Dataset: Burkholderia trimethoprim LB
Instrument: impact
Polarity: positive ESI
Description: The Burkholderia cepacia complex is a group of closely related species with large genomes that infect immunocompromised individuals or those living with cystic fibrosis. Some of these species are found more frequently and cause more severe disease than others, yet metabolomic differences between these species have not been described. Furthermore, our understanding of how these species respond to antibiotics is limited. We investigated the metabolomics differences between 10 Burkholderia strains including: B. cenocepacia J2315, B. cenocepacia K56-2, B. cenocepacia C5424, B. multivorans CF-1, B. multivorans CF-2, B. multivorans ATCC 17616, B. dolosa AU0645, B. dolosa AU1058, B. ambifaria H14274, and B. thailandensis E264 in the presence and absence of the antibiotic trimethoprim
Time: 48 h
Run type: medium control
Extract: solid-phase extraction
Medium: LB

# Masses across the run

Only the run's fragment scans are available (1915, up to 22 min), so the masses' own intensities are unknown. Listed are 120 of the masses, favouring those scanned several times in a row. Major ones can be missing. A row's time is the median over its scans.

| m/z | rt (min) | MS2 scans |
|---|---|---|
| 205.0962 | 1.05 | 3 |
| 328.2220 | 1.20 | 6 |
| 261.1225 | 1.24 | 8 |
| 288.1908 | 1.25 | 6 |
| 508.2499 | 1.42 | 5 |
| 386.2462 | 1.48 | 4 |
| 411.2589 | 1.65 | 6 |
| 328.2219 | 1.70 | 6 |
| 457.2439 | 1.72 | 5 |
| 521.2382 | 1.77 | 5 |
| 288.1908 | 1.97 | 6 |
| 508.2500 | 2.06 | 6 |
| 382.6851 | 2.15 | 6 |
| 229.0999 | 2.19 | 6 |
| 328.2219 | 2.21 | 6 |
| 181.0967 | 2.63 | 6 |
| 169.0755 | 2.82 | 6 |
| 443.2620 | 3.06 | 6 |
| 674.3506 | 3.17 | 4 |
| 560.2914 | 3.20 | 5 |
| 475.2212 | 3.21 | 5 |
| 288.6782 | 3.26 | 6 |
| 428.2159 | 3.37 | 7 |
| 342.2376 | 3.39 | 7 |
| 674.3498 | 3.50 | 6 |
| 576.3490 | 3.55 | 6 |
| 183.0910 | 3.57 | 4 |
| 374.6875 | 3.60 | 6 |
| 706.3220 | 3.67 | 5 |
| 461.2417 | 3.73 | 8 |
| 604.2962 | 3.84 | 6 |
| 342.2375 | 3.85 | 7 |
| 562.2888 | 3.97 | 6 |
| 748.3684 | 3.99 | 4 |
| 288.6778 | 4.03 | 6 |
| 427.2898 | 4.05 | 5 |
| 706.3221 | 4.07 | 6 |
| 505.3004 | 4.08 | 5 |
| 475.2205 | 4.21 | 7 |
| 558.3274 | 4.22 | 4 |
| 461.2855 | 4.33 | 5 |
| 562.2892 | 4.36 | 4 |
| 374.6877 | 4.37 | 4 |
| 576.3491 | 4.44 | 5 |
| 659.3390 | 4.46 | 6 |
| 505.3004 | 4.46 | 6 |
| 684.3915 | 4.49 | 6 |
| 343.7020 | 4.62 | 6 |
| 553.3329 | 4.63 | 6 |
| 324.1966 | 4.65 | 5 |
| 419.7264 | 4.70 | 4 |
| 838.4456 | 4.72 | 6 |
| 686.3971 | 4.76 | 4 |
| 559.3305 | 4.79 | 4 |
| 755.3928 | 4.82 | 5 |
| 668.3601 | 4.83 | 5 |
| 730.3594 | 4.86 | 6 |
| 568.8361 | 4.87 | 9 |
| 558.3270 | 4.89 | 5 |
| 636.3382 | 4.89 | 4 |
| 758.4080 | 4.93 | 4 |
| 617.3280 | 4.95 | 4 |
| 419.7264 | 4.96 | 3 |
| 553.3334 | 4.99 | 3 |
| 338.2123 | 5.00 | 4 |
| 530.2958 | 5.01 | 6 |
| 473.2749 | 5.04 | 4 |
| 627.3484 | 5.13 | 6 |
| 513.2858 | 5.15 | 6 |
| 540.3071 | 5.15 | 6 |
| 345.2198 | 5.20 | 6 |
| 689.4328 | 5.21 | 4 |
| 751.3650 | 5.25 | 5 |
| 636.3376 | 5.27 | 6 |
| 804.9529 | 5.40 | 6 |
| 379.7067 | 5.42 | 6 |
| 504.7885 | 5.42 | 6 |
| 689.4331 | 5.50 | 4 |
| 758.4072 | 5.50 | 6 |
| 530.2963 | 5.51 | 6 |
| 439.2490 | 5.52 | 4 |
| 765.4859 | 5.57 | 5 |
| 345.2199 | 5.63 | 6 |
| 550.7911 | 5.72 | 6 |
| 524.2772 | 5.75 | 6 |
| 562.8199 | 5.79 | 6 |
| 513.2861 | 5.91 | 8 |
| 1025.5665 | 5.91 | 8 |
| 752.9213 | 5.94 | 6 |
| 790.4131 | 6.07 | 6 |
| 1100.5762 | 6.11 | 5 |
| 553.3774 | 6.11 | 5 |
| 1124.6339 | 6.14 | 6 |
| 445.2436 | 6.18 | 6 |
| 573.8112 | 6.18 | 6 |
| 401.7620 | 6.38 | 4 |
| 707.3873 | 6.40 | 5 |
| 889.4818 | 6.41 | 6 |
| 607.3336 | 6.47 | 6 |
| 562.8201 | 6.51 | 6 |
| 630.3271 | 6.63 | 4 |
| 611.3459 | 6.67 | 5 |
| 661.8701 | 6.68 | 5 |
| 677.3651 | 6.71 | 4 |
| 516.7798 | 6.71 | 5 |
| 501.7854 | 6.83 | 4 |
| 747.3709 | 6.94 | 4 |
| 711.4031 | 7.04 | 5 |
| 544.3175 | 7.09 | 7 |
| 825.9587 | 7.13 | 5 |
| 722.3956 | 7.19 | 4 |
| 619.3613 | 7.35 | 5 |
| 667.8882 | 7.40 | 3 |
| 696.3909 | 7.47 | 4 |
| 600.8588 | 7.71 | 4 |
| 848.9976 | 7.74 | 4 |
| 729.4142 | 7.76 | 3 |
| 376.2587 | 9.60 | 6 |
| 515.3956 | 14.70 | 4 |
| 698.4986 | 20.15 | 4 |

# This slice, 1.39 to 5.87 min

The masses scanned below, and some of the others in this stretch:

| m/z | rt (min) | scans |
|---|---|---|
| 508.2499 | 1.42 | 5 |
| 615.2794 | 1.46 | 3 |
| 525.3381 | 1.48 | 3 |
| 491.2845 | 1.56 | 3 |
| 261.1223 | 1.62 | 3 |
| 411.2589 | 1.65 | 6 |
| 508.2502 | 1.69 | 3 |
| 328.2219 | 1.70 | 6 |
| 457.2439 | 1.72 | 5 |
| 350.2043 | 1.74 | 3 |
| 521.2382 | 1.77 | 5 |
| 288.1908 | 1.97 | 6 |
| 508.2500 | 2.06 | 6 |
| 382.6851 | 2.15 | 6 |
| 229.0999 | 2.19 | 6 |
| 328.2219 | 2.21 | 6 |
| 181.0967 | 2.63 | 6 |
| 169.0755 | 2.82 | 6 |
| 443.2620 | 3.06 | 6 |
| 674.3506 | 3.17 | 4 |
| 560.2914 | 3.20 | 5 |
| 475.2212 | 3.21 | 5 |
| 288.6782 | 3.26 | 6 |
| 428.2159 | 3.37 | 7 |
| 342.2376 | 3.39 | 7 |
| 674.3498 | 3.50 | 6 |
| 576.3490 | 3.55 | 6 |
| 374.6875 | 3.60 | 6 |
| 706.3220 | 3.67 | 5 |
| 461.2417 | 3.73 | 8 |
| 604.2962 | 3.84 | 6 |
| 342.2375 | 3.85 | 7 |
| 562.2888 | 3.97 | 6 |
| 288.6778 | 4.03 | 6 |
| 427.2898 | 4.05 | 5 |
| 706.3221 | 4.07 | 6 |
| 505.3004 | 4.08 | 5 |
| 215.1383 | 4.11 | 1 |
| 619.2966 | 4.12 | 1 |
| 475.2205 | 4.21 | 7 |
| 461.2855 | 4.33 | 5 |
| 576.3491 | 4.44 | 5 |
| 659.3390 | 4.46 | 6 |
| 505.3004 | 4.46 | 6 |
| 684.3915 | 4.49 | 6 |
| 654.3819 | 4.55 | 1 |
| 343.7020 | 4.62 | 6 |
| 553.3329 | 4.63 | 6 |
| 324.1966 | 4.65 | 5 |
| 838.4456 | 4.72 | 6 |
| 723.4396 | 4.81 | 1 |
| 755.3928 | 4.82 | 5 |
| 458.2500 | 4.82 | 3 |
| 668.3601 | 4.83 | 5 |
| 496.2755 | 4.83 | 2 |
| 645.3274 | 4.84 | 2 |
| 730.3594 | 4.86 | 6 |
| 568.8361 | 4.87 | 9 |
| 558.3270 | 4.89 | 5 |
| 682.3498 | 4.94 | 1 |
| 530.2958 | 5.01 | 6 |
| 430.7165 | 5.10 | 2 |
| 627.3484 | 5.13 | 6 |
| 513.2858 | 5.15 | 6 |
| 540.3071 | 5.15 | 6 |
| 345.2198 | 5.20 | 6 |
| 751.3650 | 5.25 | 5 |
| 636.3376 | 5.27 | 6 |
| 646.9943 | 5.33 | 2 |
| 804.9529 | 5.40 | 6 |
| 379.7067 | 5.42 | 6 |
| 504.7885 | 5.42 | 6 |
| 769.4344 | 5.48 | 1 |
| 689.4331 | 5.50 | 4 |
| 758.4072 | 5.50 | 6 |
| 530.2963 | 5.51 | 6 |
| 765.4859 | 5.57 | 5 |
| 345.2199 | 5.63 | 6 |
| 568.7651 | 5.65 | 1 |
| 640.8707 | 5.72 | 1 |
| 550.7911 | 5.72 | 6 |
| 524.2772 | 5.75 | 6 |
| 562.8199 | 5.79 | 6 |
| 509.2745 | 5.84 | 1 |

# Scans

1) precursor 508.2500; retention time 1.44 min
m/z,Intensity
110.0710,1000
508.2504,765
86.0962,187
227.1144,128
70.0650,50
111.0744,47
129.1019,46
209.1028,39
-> Composition C22H34N7O7+; not identified further. Confidence 0.96. Class: Polypeptides.
Peak assignments:
  508.2504 = precursor
  129.1019 = C6H13N2O+
  110.0710 = C5H8N3+
  86.0962 = C5H12N+
  70.0650 = C4H8N+

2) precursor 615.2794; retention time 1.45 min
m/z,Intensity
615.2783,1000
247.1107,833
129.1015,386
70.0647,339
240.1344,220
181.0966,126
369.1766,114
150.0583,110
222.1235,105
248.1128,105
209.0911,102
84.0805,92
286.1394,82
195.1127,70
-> C26H43N6O9S+; most likely C26H42N6O9S as [M+H]+. No structure assigned. Confidence 0.96. Class: Polypeptides.
Peak assignments:
  615.2783 = precursor
  369.1766 = C16H25N4O6+
  286.1394 = C12H20N3O5+
  240.1344 = C11H18N3O3+
  222.1235 = C11H16N3O2+
  209.0911 = C10H13N2O3+
  195.1127 = C10H15N2O2+
  181.0966 = C9H13N2O2+
  150.0583 = C5H12NO2S+
  129.1015 = C6H13N2O+
  84.0805 = C5H10N+
  70.0647 = C4H8N+
Ranked candidates for C26H42N6O9S [M+H]+:
  CSCCC(NC(=O)C1CCCN1C(=O)C(CCC(=O)O)NC(=O)C(CCCCN)NC(=O)C1CCC(=O)N1)C(=O)O (in silico): 0.21
  none of these: 0.79

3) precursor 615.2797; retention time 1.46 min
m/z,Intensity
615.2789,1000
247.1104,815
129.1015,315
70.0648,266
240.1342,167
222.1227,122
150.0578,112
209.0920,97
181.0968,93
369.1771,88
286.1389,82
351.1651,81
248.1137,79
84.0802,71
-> C26H43N6O9S+; most likely C26H42N6O9S as [M+H]+. No structure assigned. Confidence 0.96. Class: Polypeptides.
Peak assignments:
  615.2789 = precursor
  369.1771 = C16H25N4O6+
  286.1389 = C12H20N3O5+
  240.1342 = C11H18N3O3+
  222.1227 = C11H16N3O2+
  209.0920 = C10H13N2O3+
  181.0968 = C9H13N2O2+
  150.0578 = C5H12NO2S+
  129.1015 = C6H13N2O+
  84.0802 = C5H10N+
  70.0648 = C4H8N+
Ranked candidates for C26H42N6O9S [M+H]+:
  CSCCC(NC(=O)C1CCCN1C(=O)C(CCC(=O)O)NC(=O)C(CCCCN)NC(=O)C1CCC(=O)N1)C(=O)O (in silico): 0.21
  none of these: 0.79

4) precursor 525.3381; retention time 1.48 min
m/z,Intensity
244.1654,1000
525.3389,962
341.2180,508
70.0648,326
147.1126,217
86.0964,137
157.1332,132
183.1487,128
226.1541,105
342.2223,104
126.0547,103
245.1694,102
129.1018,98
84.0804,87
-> C25H45N6O6+; most likely C25H44N6O6 as [M+H]+. No structure assigned. Confidence 0.99. Class: Polypeptides.
Peak assignments:
  525.3389 = precursor
  341.2180 = C16H29N4O4+
  244.1654 = C11H22N3O3+
  226.1541 = C11H20N3O2+
  157.1332 = C8H17N2O+
  147.1126 = C6H15N2O2+
  129.1018 = C6H13N2O+
  126.0547 = C6H8NO2+
  86.0964 = C5H12N+
  84.0804 = C5H10N+
  70.0648 = C4H8N+
Ranked candidates for C25H44N6O6 [M+H]+:
  CCC(C)C(NC(=O)C(C)N)C(=O)N1CCCC1C(=O)N1CCCC1C(=O)NC(CCCCN)C(=O)O (in silico): 0.12
  CC(C)CC(NC(=O)C(C)N)C(=O)N1CCCC1C(=O)N1CCCC1C(=O)NC(CCCCN)C(=O)O (in silico): 0.07
  none of these: 0.81

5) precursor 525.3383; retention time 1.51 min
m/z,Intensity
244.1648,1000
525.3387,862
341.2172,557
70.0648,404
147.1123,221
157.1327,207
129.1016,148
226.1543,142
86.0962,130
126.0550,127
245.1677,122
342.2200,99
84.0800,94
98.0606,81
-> C25H45N6O6+; most likely C25H44N6O6 as [M+H]+. No structure assigned. Confidence 0.99. Class: Polypeptides.
Peak assignments:
  525.3387 = precursor
  341.2172 = C16H29N4O4+
  244.1648 = C11H22N3O3+
  226.1543 = C11H20N3O2+
  157.1327 = C8H17N2O+
  147.1123 = C6H15N2O2+
  129.1016 = C6H13N2O+
  126.0550 = C6H8NO2+
  98.0606 = C5H8NO+
  86.0962 = C5H12N+
  84.0800 = C5H10N+
  70.0648 = C4H8N+
Ranked candidates for C25H44N6O6 [M+H]+:
  CCC(C)C(NC(=O)C(C)N)C(=O)N1CCCC1C(=O)N1CCCC1C(=O)NC(CCCCN)C(=O)O (in silico): 0.12
  CC(C)CC(NC(=O)C(C)N)C(=O)N1CCCC1C(=O)N1CCCC1C(=O)NC(CCCCN)C(=O)O (in silico): 0.07
  none of these: 0.81

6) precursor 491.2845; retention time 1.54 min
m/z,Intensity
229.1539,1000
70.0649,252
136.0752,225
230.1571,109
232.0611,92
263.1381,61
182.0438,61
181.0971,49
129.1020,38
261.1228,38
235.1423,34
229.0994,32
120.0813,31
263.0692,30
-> Composition C25H39N4O6+; not identified further. Confidence 0.99.
Peak assignments:
  263.1381 = C14H19N2O3+
  182.0438 = C8H8NO4+
  181.0971 = C9H13N2O2+
  136.0752 = C8H10NO+
  70.0649 = C4H8N+

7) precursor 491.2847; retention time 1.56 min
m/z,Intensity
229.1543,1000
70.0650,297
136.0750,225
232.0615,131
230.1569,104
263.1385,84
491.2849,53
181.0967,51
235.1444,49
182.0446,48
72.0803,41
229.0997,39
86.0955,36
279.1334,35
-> C25H39N4O6+; most likely C25H38N4O6 as [M+H]+. No structure assigned. Confidence 0.99.
Peak assignments:
  491.2849 = precursor
  263.1385 = C14H19N2O3+
  235.1444 = C13H19N2O2+
  182.0446 = C8H8NO4+
  181.0967 = C9H13N2O2+
  136.0750 = C8H10NO+
  72.0803 = C4H10N+
  70.0650 = C4H8N+
Ranked candidates for C25H38N4O6 [M+H]+:
  tyrosyl-l-valyl-l-prolyl-l-leucine, CC(C)CC(NC(=O)C1CCCN1C(=O)C(NC(=O)C(N)Cc1ccc(O)cc1)C(C)C)C(=O)O: 0.14
  CCC(C)C(NC(=O)C1CCCN1C(=O)C(NC(=O)C(N)Cc1ccc(O)cc1)C(C)C)C(=O)O (in silico): 0.04
  none of these: 0.82

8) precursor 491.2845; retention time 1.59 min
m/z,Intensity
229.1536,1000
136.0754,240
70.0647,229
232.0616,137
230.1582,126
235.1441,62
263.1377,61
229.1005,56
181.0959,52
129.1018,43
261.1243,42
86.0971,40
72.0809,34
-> Composition C25H39N4O6+; not identified further. Confidence 0.99.
Peak assignments:
  263.1377 = C14H19N2O3+
  235.1441 = C13H19N2O2+
  232.0616 = C15H8N2O+•
  229.1005 = C18H13+
  181.0959 = C9H13N2O2+
  136.0754 = C8H10NO+
  129.1018 = C6H13N2O+
  70.0647 = C4H8N+

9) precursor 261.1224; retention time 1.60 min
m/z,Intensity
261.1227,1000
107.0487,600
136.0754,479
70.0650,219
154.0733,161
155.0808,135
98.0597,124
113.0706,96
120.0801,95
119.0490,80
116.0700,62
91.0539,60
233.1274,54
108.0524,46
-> cyclo(tyrosyl-prolyl), C14H16N2O3, [M+H]+, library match (level 2). SMILES O=C1C(Cc2ccc(O)cc2)N=C(O)C2CCCN12. (Organic acids and derivatives / Carboxylic acids and derivatives).
Peak assignments:
  261.1227 = precursor
  233.1274 = C13H17N2O2+ (loss of CO)
  155.0808 = C7H11N2O2+
  154.0733 = C7H10N2O2+•
  136.0754 = C8H10NO+ tyrosine immonium
  119.0490 = C8H7O+
  113.0706 = C5H9N2O+
  107.0487 = C7H7O+ hydroxybenzyl
  98.0597 = C5H8NO+
  91.0539 = C7H7+ benzyl/tropylium
  70.0650 = C4H8N+ pyrrolinium (proline/pyrrolidine immonium)

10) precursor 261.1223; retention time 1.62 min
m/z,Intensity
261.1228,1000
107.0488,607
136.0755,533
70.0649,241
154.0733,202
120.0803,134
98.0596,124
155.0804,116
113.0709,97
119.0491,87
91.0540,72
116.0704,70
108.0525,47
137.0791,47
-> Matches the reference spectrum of cyclo(tyrosyl-prolyl). Formula C14H16N2O3, ion [M+H]+, structure O=C1C(Cc2ccc(O)cc2)N=C(O)C2CCCN12. (Carboxylic acids and derivatives).
Peak assignments:
  261.1228 = precursor
  155.0804 = C7H11N2O2+
  154.0733 = C7H10N2O2+•
  136.0755 = C8H10NO+ tyrosine immonium
  119.0491 = C8H7O+
  113.0709 = C5H9N2O+
  107.0488 = C7H7O+ hydroxybenzyl
  98.0596 = C5H8NO+
  91.0540 = C7H7+ benzyl/tropylium
  70.0649 = C4H8N+ pyrrolinium (proline/pyrrolidine immonium)

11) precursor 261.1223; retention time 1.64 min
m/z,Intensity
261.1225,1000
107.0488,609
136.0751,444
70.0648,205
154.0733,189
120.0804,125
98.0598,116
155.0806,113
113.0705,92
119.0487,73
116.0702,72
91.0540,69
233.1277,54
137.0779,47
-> Putatively cyclo(tyrosyl-prolyl) (C14H16N2O3, [M+H]+): O=C1C(Cc2ccc(O)cc2)N=C(O)C2CCCN12 A positional isomer or stereoisomer could give the same spectrum. (Carboxylic acids and derivatives).
Peak assignments:
  261.1225 = precursor
  233.1277 = C13H17N2O2+ (loss of CO)
  155.0806 = C7H11N2O2+
  154.0733 = C7H10N2O2+•
  136.0751 = C8H10NO+ tyrosine immonium
  119.0487 = C8H7O+
  113.0705 = C5H9N2O+
  107.0488 = C7H7O+ hydroxybenzyl
  98.0598 = C5H8NO+
  91.0540 = C7H7+ benzyl/tropylium
  70.0648 = C4H8N+ pyrrolinium (proline/pyrrolidine immonium)

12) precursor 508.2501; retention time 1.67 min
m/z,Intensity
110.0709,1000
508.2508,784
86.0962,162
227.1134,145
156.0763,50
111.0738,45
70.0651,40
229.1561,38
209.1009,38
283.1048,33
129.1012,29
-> C22H34N7O7+; most likely C22H33N7O7 as [M+H]+. No structure assigned. Confidence 0.95. Class: Polypeptides.
Peak assignments:
  508.2508 = precursor
  227.1134 = C9H15N4O3+
  156.0763 = C6H10N3O2+
  110.0709 = C5H8N3+
  86.0962 = C5H12N+
  70.0651 = C4H8N+
Ranked candidates for C22H33N7O7 [M+H]+:
  CCC(C)C(NC(=O)CNC(=O)C1CCC(=O)N1)C(=O)NC(Cc1cnc[nH]1)C(=O)NC(C)C(=O)O (in silico): 0.21
  none of these: 0.79

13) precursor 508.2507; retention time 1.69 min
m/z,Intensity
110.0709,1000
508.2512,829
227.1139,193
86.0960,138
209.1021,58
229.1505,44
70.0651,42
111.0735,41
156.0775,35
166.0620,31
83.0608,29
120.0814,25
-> Composition C22H34N7O7+; not identified further. Confidence 0.96. Class: Polypeptides.
Peak assignments:
  508.2512 = precursor
  227.1139 = C9H15N4O3+
  110.0709 = C5H8N3+
  86.0960 = C5H12N+
  70.0651 = C4H8N+

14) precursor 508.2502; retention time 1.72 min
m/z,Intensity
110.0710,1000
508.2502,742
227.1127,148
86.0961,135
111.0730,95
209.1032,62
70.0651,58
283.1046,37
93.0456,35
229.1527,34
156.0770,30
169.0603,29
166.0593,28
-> C22H34N7O7+; most likely C22H33N7O7 as [M+H]+. No structure assigned. Confidence 0.94. Class: Polypeptides.
Peak assignments:
  508.2502 = precursor
  209.1032 = C9H13N4O2+
  110.0710 = C5H8N3+
  86.0961 = C5H12N+
  70.0651 = C4H8N+
Ranked candidates for C22H33N7O7 [M+H]+:
  CCC(C)C(NC(=O)CNC(=O)C1CCC(=O)N1)C(=O)NC(Cc1cnc[nH]1)C(=O)NC(C)C(=O)O (in silico): 0.21
  none of these: 0.79

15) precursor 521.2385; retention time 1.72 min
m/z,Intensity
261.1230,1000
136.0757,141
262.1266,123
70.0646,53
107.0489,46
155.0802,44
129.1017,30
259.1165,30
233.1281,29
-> Composition C28H33N4O6+; not identified further. Confidence 1.00. Class: Carboxylic acids and derivatives.
Peak assignments:
  261.1230 = C14H17N2O3+
  155.0802 = C7H11N2O2+
  136.0757 = C8H10NO+
  107.0489 = C7H7O+
  70.0646 = C4H8N+

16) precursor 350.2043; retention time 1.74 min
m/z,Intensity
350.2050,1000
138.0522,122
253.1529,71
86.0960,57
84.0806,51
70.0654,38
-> C16H29N3NaO4+; most likely C16H29N3O4 as [M+Na]+. No structure assigned. Confidence 0.98.
Peak assignments:
  350.2050 = precursor
  253.1529 = C11H22N2NaO3+ (loss of C5H7NO)
  138.0522 = C5H9NNaO2+
  86.0960 = C5H12N+
  84.0806 = C5H10N+
  70.0654 = C4H8N+
Ranked candidates for C16H29N3O4 [M+Na]+:
  Ile-Val-Pro, CCC(C)C(N)C(=O)NC(C(=O)N1CCCC1C(=O)O)C(C)C: 0.06
  Leu-Val-Pro, CC(C)CC(N)C(=O)NC(C(=O)N1CCCC1C(=O)O)C(C)C: 0.05
  Val-Ile-Pro, CCC(C)C(NC(=O)C(N)C(C)C)C(=O)N1CCCC1C(=O)O: 0.04
  none of these: 0.85

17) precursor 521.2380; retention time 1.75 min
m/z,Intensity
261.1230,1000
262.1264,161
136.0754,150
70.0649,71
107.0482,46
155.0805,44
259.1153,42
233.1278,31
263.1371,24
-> Composition C28H33N4O6+; not identified further. Confidence 1.00. Class: Carboxylic acids and derivatives.
Peak assignments:
  261.1230 = C14H17N2O3+
  155.0805 = C7H11N2O2+
  136.0754 = C8H10NO+
  107.0482 = C7H7O+
  70.0649 = C4H8N+

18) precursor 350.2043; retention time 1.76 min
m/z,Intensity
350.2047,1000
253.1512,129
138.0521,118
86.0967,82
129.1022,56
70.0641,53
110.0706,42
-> C16H29N3NaO4+; most likely C16H29N3O4 as [M+Na]+. No structure assigned. Confidence 0.92. Class: Carboxylic acids and derivatives.
Peak assignments:
  350.2047 = precursor
  253.1512 = C11H22N2NaO3+ (loss of C5H7NO)
  138.0521 = C5H9NNaO2+
  129.1022 = C6H13N2O+
  110.0706 = C5H8N3+
  86.0967 = C5H12N+
  70.0641 = C4H8N+
Ranked candidates for C16H29N3O4 [M+Na]+:
  Val-Leu-Pro, CC(C)CC(NC(=O)C(N)C(C)C)C(=O)N1CCCC1C(=O)O: 0.22
  Val-Ile-Pro, CCC(C)C(NC(=O)C(N)C(C)C)C(=O)N1CCCC1C(=O)O: 0.14
  none of these: 0.64

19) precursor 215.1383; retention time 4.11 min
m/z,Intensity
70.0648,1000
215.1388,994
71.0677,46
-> Composition C10H19N2O3+; not identified further. Possibly formed in the source. Confidence 0.91.
Peak assignments:
  215.1388 = precursor
  70.0648 = C4H8N+

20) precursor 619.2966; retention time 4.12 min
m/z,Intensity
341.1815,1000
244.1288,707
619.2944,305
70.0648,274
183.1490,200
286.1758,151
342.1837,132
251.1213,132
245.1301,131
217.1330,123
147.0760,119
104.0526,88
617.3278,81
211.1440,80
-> Low-mass fragments fit 147.0760 C5H11N2O3+, 70.0648 C4H8N+. Possible markers: 70.0648 (proline immonium). No formula scored well. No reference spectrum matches.

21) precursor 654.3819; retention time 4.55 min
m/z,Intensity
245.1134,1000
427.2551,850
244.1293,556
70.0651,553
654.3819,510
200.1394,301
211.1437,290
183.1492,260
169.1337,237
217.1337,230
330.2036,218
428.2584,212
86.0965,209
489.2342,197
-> Ion formula probably C30H52N7O9+. Confidence 0.69.
Peak assignments:
  654.3819 = precursor
  489.2342 = C26H35NO8+•
  427.2551 = C20H35N4O6+
  330.2036 = C16H24N7O+
  217.1337 = C13H17N2O+
  200.1394 = C9H18N3O2+
  169.1337 = C9H17N2O+
  86.0965 = C5H12N+
  70.0651 = C4H8N+
Ranked candidates for C30H51N7O9 [M+H]+:
  CCC(C)C(NC(=O)C(N)CC(N)=O)C(=O)N1CCCC1C(=O)N1CCCC1C(=O)NC(CC(C)C)C(=O)NC(C(=O)O)C(C)O: 0.19
  CC(C)CC(NC(=O)C1CCCN1C(=O)C1CCCN1C(=O)C(CC(C)C)NC(=O)C(N)CC(N)=O)C(=O)NC(C(=O)O)C(C)O: 0.07
  none of these: 0.74

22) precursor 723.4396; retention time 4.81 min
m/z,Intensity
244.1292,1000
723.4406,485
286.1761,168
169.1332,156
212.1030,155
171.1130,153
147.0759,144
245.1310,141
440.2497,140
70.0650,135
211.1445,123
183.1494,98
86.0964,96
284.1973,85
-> Low-mass fragments fit 169.1332 C9H17N2O+, 147.0759 C5H11N2O3+, 86.0964 C5H12N+, 70.0650 C4H8N+. Ranked ion formulas (unconfirmed): C38H63N2O11+ 0.19. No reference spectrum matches.

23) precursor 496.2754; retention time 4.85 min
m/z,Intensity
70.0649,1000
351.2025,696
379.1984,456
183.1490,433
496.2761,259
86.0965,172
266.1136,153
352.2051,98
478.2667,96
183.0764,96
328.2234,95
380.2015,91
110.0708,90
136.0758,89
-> C23H38N5O7+; most likely C23H37N5O7 as [M+H]+. No structure assigned. Confidence 0.96. Class: Polypeptides.
Peak assignments:
  496.2761 = precursor
  478.2667 = C23H36N5O6+ (loss of H2O)
  351.2025 = C17H27N4O4+
  328.2234 = C16H30N3O4+
  266.1136 = C12H16N3O4+
  183.0764 = C8H11N2O3+
  136.0758 = C8H10NO+
  110.0708 = C5H8N3+
  86.0965 = C5H12N+
  70.0649 = C4H8N+
Ranked candidates for C23H37N5O7 [M+H]+:
  CCC(C)C(NC(=O)C1CCCN1C(=O)CNC(=O)C1CCC(=O)N1)C(=O)NC(C(=O)O)C(C)C (in silico): 0.07
  CC(C)CC(NC(=O)C1CCCN1C(=O)CNC(=O)C1CCC(=O)N1)C(=O)NC(C(=O)O)C(C)C (in silico): 0.04
  none of these: 0.89

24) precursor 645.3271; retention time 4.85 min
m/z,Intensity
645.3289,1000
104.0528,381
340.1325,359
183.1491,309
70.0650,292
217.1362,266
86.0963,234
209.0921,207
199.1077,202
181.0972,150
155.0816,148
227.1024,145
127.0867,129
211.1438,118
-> C28H49N6O9S+; most likely C28H48N6O9S as [M+H]+. No structure assigned. Confidence 0.87. Class: Polypeptides. A better scan would help confirm this.
Peak assignments:
  645.3289 = precursor
  217.1362 = C10H21N2OS+
  209.0921 = C10H13N2O3+
  199.1077 = C9H15N2O3+
  181.0972 = C9H13N2O2+
  155.0816 = C7H11N2O2+
  127.0867 = C6H11N2O+
  104.0528 = C4H10NS+
  86.0963 = C5H12N+
  70.0650 = C4H8N+
Ranked candidates for C28H48N6O9S [M+H]+:
  CCC(C)C(NC(=O)C(CCSC)NC(=O)C1CCCN1C(=O)C(N)CCC(=O)O)C(=O)NCC(=O)NC(C(=O)O)C(C)C: 0.29
  CSCCC(NC(=O)C1CCCN1C(=O)C(N)CCC(=O)O)C(=O)NC(CC(C)C)C(=O)NCC(=O)NC(C(=O)O)C(C)C (in silico): 0.05
  none of these: 0.66

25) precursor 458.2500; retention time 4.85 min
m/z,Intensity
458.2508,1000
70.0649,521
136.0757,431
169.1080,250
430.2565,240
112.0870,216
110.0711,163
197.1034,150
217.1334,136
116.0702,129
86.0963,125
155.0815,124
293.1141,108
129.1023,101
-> C22H32N7O4+; most likely C22H31N7O4 as [M+H]+. No structure assigned. Confidence 0.92. Class: Carboxylic acids and derivatives.
Peak assignments:
  458.2508 = precursor
  430.2565 = C21H32N7O3+ (loss of CO)
  293.1141 = C17H15N3O2+•
  217.1334 = C13H17N2O+
  197.1034 = C8H13N4O2+
  169.1080 = C7H13N4O+
  155.0815 = C7H11N2O2+
  136.0757 = C8H10NO+
  129.1023 = C6H13N2O+
  116.0702 = C5H10NO2+
  112.0870 = C5H10N3+
  110.0711 = C5H8N3+
  86.0963 = C5H12N+
  70.0649 = C4H8N+
Ranked candidates for C22H31N7O4 [M+H]+:
  N=C(N)NCCCC1NC(=O)C(Cc2ccccc2)NC(=O)C2CCCN2C(=O)CNC1=O (in silico): 0.07
  N=C(N)NCCCC1NC(=O)CNC(=O)C(Cc2ccccc2)NC(=O)C2CCCN2C1=O (in silico): 0.03
  none of these: 0.90

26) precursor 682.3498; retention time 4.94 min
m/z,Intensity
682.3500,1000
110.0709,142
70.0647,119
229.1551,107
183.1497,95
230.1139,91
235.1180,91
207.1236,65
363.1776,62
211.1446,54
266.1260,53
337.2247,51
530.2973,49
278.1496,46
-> Formula C38H44FN7O4 ([M+H]+), rings plus double bonds: 20. No structure assigned.
Peak assignments:
  682.3500 = precursor
  530.2973 = C36H37FN3+
  363.1776 = C16H23N6O4+
  337.2247 = C14H30FN4O4+
  266.1260 = C8H17FN5O4+
  235.1180 = C11H15N4O2+
  207.1236 = C10H15N4O+
  110.0709 = C5H8N3+
  70.0647 = C4H8N+

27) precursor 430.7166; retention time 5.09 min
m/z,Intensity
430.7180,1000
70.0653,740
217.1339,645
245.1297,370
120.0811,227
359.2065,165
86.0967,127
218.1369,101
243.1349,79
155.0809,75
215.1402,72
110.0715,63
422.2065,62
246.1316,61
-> Low-mass fragments fit 86.0967 C5H12N+, 70.0653 C4H8N+. Possible markers: 86.0967 (leucine or isoleucine immonium), 70.0653 (proline immonium). No formula scored well. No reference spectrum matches.

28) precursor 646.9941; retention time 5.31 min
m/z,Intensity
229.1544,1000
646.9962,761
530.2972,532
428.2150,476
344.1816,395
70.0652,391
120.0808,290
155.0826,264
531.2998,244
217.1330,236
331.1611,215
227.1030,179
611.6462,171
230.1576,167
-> Low-mass fragments fit 70.0652 C4H8N+. Possible markers: 70.0652 (proline immonium). No formula scored well. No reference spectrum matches.

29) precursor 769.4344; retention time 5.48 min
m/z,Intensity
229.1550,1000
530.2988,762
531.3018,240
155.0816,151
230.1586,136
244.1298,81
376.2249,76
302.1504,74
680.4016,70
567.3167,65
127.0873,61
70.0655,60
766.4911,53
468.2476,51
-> Low-mass fragments fit 155.0816 C7H11N2O2+, 70.0655 C4H8N+. No formula scored well. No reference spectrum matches.

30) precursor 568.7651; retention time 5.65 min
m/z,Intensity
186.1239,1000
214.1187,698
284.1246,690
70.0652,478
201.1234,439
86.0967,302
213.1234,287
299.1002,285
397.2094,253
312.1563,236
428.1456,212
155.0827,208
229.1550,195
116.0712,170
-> Low-mass fragments fit 86.0967 C5H12N+, 70.0652 C4H8N+. Possible markers: 86.0967 (leucine or isoleucine immonium), 70.0652 (proline immonium). No formula scored well. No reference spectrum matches.

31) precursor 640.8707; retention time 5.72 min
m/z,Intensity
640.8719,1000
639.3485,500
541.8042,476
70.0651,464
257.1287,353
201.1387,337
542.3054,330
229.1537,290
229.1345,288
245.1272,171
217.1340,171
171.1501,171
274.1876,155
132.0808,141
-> Low-mass fragments fit 132.0808 C9H10N+, 70.0651 C4H8N+. Possible markers: 70.0651 (proline immonium). No formula scored well. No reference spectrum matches.

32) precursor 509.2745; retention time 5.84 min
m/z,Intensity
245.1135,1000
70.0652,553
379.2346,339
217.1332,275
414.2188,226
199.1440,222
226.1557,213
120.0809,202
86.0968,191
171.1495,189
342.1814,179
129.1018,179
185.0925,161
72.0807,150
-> Low-mass fragments fit 171.1495 C9H19N2O+, 86.0968 C5H12N+, 72.0807 C4H10N+, 70.0652 C4H8N+. Possible markers: 86.0968 (leucine or isoleucine immonium), 70.0652 (proline immonium). Ranked ion formulas (unconfirmed): C28H37N4O5+ 0.09. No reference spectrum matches.

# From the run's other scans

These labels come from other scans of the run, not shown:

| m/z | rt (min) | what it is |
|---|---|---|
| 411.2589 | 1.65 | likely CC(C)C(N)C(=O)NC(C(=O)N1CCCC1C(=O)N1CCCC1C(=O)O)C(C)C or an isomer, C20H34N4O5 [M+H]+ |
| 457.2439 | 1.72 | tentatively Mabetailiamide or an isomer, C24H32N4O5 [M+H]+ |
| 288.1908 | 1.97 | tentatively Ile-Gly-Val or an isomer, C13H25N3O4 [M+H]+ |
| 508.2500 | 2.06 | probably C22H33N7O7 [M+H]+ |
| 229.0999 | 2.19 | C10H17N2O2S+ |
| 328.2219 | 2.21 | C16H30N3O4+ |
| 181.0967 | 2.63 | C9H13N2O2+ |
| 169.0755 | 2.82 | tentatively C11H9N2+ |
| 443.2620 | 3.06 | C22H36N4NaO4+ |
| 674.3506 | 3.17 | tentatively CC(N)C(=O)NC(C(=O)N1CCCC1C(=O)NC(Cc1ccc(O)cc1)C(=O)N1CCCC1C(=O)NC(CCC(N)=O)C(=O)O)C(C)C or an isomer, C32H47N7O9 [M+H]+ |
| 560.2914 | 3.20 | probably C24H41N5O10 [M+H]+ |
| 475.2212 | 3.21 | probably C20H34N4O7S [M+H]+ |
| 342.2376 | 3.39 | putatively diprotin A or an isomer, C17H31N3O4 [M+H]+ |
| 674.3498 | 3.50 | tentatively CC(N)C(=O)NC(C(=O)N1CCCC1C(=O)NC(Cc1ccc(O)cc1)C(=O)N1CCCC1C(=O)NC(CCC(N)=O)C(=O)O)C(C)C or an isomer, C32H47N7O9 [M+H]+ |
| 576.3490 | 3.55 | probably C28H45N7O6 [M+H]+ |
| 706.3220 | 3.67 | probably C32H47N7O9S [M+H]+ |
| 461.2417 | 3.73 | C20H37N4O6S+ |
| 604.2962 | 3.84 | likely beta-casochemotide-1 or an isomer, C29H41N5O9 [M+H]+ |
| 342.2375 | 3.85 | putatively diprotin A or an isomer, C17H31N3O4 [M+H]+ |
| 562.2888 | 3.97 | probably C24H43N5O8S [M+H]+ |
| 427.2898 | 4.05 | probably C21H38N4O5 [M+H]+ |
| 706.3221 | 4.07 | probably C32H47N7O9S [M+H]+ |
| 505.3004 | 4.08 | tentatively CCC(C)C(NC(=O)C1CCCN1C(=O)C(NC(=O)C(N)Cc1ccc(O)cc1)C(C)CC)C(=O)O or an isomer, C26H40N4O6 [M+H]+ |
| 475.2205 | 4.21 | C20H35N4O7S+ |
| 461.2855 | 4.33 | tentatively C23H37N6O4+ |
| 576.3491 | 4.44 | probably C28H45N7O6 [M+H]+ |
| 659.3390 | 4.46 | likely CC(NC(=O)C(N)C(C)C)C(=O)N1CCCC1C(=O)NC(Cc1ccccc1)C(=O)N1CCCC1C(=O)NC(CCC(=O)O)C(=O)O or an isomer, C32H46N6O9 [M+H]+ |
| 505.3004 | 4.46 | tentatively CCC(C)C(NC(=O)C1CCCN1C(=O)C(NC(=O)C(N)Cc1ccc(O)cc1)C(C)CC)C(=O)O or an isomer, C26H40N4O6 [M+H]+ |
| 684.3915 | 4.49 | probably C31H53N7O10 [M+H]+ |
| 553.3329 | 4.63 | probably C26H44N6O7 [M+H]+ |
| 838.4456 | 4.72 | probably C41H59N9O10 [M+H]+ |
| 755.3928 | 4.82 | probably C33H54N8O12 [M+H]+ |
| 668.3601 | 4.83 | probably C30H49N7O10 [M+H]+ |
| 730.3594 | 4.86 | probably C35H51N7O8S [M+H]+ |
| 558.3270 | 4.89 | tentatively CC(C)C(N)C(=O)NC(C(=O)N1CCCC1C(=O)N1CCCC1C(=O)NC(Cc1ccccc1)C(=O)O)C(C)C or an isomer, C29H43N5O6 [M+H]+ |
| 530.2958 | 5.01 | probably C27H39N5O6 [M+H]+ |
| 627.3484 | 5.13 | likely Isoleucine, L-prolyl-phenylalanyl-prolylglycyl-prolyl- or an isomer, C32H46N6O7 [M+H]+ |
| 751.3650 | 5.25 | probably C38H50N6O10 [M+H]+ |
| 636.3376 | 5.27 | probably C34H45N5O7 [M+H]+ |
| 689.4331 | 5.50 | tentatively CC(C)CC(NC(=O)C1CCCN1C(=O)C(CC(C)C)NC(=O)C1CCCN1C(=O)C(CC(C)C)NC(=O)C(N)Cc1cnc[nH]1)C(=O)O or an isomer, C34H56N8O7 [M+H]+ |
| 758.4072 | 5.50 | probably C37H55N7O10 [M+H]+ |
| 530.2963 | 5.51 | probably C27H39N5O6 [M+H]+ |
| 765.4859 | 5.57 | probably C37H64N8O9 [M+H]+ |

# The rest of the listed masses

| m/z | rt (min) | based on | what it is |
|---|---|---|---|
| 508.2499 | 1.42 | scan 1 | C22H34N7O7+ |
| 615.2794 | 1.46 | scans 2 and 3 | probably C26H42N6O9S [M+H]+ |
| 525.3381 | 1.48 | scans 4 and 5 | probably C25H44N6O6 [M+H]+ |
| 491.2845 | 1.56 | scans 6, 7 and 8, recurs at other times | probably C25H38N4O6 [M+H]+ (perhaps background, or a peak's tail) |
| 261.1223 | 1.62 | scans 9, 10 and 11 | putatively cyclo(tyrosyl-prolyl), C14H16N2O3 [M+H]+ |
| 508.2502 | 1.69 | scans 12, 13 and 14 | probably C22H33N7O7 [M+H]+ |
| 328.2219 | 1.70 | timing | probably [M+H]+ of the molecule that gives 350.2043 (C16H29N3O4) |
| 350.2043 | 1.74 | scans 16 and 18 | probably C16H29N3O4 [M+Na]+ |
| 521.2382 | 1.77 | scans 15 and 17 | C28H33N4O6+ |
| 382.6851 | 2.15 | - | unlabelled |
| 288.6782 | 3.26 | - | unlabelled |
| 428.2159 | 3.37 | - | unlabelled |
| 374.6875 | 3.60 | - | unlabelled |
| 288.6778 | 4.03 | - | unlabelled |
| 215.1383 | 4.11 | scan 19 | probably C10H19N2O3+ |
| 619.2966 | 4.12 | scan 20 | unlabelled |
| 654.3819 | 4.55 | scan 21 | tentatively C30H52N7O9+ |
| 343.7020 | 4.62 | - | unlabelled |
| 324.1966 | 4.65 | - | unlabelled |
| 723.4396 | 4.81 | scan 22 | unlabelled |
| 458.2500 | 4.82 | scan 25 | probably C22H31N7O4 [M+H]+ |
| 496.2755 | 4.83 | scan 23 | probably C23H37N5O7 [M+H]+ |
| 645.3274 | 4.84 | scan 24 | probably C28H48N6O9S [M+H]+ |
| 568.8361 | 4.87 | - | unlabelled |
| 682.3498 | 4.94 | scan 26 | probably C38H44FN7O4 [M+H]+ |
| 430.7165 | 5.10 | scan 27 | unlabelled |
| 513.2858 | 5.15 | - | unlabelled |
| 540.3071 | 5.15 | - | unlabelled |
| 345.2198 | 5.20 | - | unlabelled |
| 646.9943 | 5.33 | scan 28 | unlabelled |
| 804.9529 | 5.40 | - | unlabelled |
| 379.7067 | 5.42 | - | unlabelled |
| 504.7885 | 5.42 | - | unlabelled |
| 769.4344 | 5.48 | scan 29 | unlabelled |
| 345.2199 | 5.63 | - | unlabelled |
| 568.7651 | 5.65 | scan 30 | unlabelled |
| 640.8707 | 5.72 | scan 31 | unlabelled |
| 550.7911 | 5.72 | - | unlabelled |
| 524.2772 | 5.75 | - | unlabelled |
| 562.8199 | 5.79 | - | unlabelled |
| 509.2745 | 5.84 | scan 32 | unlabelled |

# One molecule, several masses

- At 1.74 min, 2 masses probably come from one molecule, C16H29N3O4: 350.2043 [M+Na]+ and 328.2219 [M+H]+.